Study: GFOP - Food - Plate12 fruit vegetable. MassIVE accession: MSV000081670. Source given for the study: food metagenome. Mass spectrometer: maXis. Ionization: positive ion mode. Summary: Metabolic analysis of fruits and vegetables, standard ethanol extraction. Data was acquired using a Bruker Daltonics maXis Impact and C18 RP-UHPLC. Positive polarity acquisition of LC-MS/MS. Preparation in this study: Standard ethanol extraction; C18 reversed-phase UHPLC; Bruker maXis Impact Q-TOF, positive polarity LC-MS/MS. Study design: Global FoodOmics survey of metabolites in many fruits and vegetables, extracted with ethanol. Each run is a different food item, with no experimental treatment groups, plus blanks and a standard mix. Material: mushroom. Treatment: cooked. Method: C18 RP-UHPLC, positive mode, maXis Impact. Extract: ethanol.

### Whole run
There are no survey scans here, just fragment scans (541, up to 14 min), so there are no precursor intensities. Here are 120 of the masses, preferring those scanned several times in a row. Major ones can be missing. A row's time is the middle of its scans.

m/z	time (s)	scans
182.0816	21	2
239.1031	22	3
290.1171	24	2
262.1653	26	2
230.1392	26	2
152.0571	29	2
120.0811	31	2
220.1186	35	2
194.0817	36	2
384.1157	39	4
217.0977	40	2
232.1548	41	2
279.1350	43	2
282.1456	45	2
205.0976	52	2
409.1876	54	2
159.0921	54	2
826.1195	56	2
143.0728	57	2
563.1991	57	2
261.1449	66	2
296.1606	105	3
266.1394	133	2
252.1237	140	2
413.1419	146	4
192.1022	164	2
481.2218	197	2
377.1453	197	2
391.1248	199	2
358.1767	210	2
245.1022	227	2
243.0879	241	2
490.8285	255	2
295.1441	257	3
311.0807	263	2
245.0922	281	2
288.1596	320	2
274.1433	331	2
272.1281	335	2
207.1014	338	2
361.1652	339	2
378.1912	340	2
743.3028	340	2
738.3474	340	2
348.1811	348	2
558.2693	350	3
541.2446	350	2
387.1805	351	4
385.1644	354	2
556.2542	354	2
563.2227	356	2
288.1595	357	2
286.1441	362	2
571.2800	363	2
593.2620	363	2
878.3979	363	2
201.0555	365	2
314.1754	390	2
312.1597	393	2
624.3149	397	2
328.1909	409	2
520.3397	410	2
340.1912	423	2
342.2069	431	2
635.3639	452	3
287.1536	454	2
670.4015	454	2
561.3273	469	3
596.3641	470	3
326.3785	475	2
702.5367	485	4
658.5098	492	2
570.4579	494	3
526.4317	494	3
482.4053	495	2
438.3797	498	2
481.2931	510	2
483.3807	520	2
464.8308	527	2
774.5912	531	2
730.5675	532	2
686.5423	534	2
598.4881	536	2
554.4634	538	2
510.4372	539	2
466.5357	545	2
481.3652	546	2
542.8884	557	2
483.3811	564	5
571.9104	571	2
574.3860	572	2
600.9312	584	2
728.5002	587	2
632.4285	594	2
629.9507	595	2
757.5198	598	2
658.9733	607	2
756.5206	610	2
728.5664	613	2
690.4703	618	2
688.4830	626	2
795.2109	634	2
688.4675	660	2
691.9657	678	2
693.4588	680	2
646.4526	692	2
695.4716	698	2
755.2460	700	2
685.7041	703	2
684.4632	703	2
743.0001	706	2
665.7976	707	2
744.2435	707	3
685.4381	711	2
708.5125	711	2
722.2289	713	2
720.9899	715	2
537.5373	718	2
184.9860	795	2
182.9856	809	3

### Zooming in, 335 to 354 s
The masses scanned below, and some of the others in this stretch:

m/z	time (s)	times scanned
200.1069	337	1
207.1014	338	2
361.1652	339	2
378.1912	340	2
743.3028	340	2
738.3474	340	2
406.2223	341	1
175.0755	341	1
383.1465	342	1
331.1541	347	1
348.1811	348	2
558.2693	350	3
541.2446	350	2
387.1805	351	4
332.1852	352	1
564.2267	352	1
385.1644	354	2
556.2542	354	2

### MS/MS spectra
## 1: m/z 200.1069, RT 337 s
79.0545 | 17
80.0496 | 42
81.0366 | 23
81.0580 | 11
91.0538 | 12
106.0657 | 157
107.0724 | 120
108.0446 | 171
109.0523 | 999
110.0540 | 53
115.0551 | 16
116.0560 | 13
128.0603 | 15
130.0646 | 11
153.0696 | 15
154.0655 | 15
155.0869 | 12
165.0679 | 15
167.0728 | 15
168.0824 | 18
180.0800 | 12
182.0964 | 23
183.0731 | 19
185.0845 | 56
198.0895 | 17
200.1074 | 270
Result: C13H14NO+; most likely C13H13NO as [M+H]+. No structure assigned. (p = 0.98). Class: Benzene and substituted derivatives.
Fragment ions:
80.0496: C5H6N+
106.0657: C7H8N+
107.0724: C7H9N+•
108.0446: C6H6NO+
109.0523: C6H7NO+•
200.1074: C13H14NO+ (precursor)

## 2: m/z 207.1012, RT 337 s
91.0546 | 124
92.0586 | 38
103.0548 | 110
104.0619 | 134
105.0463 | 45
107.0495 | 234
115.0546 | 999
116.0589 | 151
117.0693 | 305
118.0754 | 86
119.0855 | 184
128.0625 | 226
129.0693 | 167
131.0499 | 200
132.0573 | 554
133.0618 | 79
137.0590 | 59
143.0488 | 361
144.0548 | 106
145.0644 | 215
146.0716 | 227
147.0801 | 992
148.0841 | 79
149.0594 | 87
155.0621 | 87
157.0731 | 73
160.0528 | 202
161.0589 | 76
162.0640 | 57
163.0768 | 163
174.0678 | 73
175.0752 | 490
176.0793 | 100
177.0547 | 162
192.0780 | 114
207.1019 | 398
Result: The ion is C12H15O3+. (p = 1.00).
Fragment ions:
91.0546: C7H7+
103.0548: C8H7+
104.0619: C8H8+•
107.0495: C7H7O+
115.0546: C9H7+
117.0693: C9H9+
119.0855: C9H11+
128.0625: C10H8+•
129.0693: C10H9+
131.0499: C9H7O+
132.0573: C9H8O+•
137.0590: C8H9O2+
143.0488: C10H7O+
145.0644: C10H9O+
147.0801: C10H11O+
149.0594: C9H9O2+
160.0528: C10H8O2+•
175.0752: C11H11O2+
177.0547: C10H9O3+
192.0780: C11H12O3+•
207.1019: C12H15O3+ (precursor)

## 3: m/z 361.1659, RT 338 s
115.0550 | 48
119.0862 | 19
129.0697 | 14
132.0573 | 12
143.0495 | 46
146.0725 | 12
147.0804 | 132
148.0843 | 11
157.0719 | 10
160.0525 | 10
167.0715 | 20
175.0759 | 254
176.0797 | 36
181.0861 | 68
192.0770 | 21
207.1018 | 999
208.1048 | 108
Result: C20H25O6+; most likely C20H24O6 as [M+H]+. No structure assigned. (p = 0.98).
Candidates for C20H24O6 [M+H]+, with the chance of each:
COc1cc(C2CC(C)c3cc(OC)c(O)c(OC)c32)cc(OC)c1O: 0.25
COc1cc(C2CCCc3cc(OC)c(O)c(OC)c32)cc(OC)c1O (in silico): 0.10
something else: 0.65
Fragment ions:
115.0550: C9H7+
143.0495: C10H7O+
147.0804: C10H11O+
175.0759: C11H11O2+
181.0861: C10H13O3+
207.1018: C12H15O3+

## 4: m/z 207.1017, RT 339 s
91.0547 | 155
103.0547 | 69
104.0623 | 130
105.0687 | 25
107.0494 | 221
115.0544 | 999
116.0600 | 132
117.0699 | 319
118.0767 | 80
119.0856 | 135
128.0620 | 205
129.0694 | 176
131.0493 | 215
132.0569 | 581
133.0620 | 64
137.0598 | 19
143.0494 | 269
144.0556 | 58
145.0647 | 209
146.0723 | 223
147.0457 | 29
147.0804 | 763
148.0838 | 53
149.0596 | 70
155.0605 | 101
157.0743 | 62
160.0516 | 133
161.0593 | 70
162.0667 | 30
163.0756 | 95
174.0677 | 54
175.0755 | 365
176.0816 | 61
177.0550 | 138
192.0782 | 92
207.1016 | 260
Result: The ion is C12H15O3+. (p = 1.00).
Fragment ions:
91.0547: C7H7+
103.0547: C8H7+
104.0623: C8H8+•
107.0494: C7H7O+
115.0544: C9H7+
117.0699: C9H9+
119.0856: C9H11+
128.0620: C10H8+•
129.0694: C10H9+
131.0493: C9H7O+
132.0569: C9H8O+•
143.0494: C10H7O+
145.0647: C10H9O+
146.0723: C10H10O+•
147.0804: C10H11O+
149.0596: C9H9O2+
160.0516: C10H8O2+•
161.0593: C10H9O2+
163.0756: C10H11O2+
175.0755: C11H11O2+
177.0550: C10H9O3+
207.1016: C12H15O3+ (precursor)

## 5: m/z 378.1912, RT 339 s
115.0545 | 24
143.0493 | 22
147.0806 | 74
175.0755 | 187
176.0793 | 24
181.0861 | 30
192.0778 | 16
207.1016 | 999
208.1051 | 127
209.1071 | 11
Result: Appears at about the same time as scan 3, and the two masses fit one molecule, C20H24O6, as [M+H]+ there and [M+NH4]+ here. That would make the ion C20H28NO6+.
Candidates for C20H24O6 [M+NH4]+, with the chance of each:
COc1cc(C2CC(C)c3cc(OC)c(O)c(OC)c32)cc(OC)c1O: 0.18
COc1cc(C=CC(C)c2cc(OC)c(O)c(OC)c2)cc(OC)c1O: 0.09
COc1cc(C2CCCc3cc(OC)c(O)c(OC)c32)cc(OC)c1O (in silico): 0.03
something else: 0.70
Fragment ions:
147.0806: C10H11O+
175.0755: C11H11O2+
207.1016: C12H15O3+

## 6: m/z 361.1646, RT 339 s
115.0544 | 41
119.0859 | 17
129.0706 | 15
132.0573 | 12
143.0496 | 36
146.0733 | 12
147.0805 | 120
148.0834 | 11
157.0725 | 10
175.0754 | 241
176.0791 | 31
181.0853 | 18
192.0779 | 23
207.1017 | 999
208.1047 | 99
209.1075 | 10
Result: C20H25O6+; most likely C20H24O6 as [M+H]+. No structure assigned. (p = 0.98).
Candidates for C20H24O6 [M+H]+, with the chance of each:
COc1cc(C2CC(C)c3cc(OC)c(O)c(OC)c32)cc(OC)c1O: 0.25
COc1cc(C2CCCc3cc(OC)c(O)c(OC)c32)cc(OC)c1O (in silico): 0.10
something else: 0.65
Fragment ions:
115.0544: C9H7+
147.0805: C10H11O+
175.0754: C11H11O2+
207.1017: C12H15O3+

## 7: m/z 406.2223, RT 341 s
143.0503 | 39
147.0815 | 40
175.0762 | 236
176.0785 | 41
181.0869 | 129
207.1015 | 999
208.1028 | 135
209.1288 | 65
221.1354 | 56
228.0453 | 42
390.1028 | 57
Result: The ion is C22H32NO6+. (p = 0.95).
Fragment ions:
147.0815: C10H11O+
175.0762: C11H11O2+
181.0869: C10H13O3+
207.1015: C12H15O3+

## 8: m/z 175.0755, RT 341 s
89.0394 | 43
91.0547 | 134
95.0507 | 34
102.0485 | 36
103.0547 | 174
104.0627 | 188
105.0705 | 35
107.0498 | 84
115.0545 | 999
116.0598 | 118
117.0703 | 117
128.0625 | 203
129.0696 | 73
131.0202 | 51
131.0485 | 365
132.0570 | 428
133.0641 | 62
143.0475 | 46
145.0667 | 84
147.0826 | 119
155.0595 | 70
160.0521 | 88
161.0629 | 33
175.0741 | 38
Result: The ion is C11H11O2+. (p = 1.00).
Fragment ions:
89.0394: C7H5+
91.0547: C7H7+
103.0547: C8H7+
104.0627: C8H8+•
107.0498: C7H7O+
115.0545: C9H7+
117.0703: C9H9+
128.0625: C10H8+•
129.0696: C10H9+
131.0485: C9H7O+
132.0570: C9H8O+•
133.0641: C9H9O+
175.0741: C11H11O2+ (precursor)

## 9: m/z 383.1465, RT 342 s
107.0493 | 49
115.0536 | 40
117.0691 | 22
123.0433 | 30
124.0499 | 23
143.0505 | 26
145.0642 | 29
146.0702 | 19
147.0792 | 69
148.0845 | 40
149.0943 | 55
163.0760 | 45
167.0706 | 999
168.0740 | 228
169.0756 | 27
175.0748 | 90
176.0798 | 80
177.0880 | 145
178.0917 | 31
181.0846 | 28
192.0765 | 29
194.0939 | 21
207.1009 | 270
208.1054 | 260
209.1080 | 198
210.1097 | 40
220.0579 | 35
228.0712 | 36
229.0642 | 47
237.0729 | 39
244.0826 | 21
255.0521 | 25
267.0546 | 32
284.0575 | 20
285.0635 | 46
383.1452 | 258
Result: Comes out with scan 3, and the two masses fit one molecule, C20H24O6, as [M+H]+ there and [M+Na]+ here. That would make the ion C20H24NaO6+.
Fragment ions:
107.0493: C7H7O+
115.0536: C9H7+
147.0792: C8H12NaO+
149.0943: C8H14NaO+
163.0760: C10H11O2+
167.0706: C9H11O3+
175.0748: C11H11O2+
177.0880: C9H14NaO2+
207.1009: C12H15O3+
229.0642: C17H9O+
383.1452: C20H24NaO6+ (precursor)

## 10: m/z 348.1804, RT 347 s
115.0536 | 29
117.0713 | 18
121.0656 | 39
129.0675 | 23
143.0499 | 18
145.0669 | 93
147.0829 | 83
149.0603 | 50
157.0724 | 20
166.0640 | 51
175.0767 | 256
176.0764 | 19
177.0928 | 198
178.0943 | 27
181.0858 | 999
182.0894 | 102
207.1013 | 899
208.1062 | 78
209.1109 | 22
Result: C19H26NO5+; most likely C19H22O5 as [M+NH4]+. No structure assigned. (p = 0.70).
Fragment ions:
149.0603: C9H9O2+
175.0767: C11H11O2+
181.0858: C10H13O3+
207.1013: C12H15O3+

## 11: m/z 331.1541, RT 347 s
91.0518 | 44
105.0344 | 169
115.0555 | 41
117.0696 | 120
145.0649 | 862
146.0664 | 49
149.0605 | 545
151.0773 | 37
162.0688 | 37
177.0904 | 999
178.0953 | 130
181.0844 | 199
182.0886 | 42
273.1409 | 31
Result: Appears at about the same time as scan 10, and the two masses fit one molecule, C19H22O5, as [M+NH4]+ there and [M+H]+ here. So this ion is probably C19H23O5+.
Fragment ions:
105.0344: C7H5O+
117.0696: C9H9+
145.0649: C10H9O+
149.0605: C9H9O2+
177.0904: C11H13O2+

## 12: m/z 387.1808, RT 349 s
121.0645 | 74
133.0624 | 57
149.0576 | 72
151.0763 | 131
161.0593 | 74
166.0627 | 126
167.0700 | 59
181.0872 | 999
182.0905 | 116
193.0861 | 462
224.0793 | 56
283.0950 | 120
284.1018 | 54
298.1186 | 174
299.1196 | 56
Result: The ion is C22H27O6+. (p = 0.97).
Fragment ions:
121.0645: C8H9O+
151.0763: C9H11O2+
161.0593: C10H9O2+
166.0627: C9H10O3+•
167.0700: C9H11O3+
181.0872: C10H13O3+
193.0861: C11H13O3+
298.1186: C18H18O4+•

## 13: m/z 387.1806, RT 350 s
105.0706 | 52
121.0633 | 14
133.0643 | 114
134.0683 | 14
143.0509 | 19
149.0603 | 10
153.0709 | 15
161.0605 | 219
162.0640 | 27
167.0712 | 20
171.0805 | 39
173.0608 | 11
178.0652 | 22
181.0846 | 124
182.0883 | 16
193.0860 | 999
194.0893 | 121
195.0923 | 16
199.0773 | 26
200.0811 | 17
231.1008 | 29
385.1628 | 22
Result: Tentative composition C22H27O6+. (p = 0.70).
Fragment ions:
105.0706: C8H9+
133.0643: C9H9O+
161.0605: C10H9O2+
193.0860: C11H13O3+

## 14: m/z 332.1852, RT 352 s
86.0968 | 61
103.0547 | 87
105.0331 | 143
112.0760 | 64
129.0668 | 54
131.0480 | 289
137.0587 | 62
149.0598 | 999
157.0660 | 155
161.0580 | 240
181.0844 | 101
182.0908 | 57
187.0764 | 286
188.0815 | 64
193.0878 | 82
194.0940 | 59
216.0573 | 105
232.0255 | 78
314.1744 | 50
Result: By mass alone: 103.0547 C8H7+, 86.0968 C5H12N+.

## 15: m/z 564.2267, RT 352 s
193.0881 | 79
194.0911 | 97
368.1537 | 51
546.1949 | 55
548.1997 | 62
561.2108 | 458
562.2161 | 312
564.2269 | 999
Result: Tentative composition C40H27N4+. The selected precursor is its M+1 isotope peak.

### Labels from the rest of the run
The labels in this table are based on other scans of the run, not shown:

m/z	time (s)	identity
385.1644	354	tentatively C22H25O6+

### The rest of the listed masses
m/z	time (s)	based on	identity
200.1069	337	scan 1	probably C13H13NO [M+H]+
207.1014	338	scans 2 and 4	C12H15O3+
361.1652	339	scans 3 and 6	probably C20H24O6 [M+H]+
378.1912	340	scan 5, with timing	probably [M+NH4]+ of the molecule that gives 361.1652 (C20H24O6)
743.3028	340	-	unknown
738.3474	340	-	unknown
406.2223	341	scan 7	C22H32NO6+
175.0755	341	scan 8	C11H11O2+
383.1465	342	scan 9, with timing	probably [M+Na]+ of the molecule that gives 361.1652 (C20H24O6)
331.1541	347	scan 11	probably C19H22O5 [M+H]+
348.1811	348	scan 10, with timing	probably [M+NH4]+ of the molecule that gives 331.1541 (C19H22O5)
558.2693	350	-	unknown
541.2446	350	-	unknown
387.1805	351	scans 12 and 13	C22H27O6+
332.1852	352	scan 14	unknown
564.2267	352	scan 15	perhaps an isotope peak of C40H27N4+
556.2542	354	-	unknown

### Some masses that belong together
- At 339 s, 3 masses probably come from one molecule, C20H24O6: 361.1652 [M+H]+, 383.1465 [M+Na]+ and 378.1912 [M+NH4]+.
- At 347 s, 2 masses probably come from one molecule, C19H22O5: 331.1541 [M+H]+ and 348.1811 [M+NH4]+.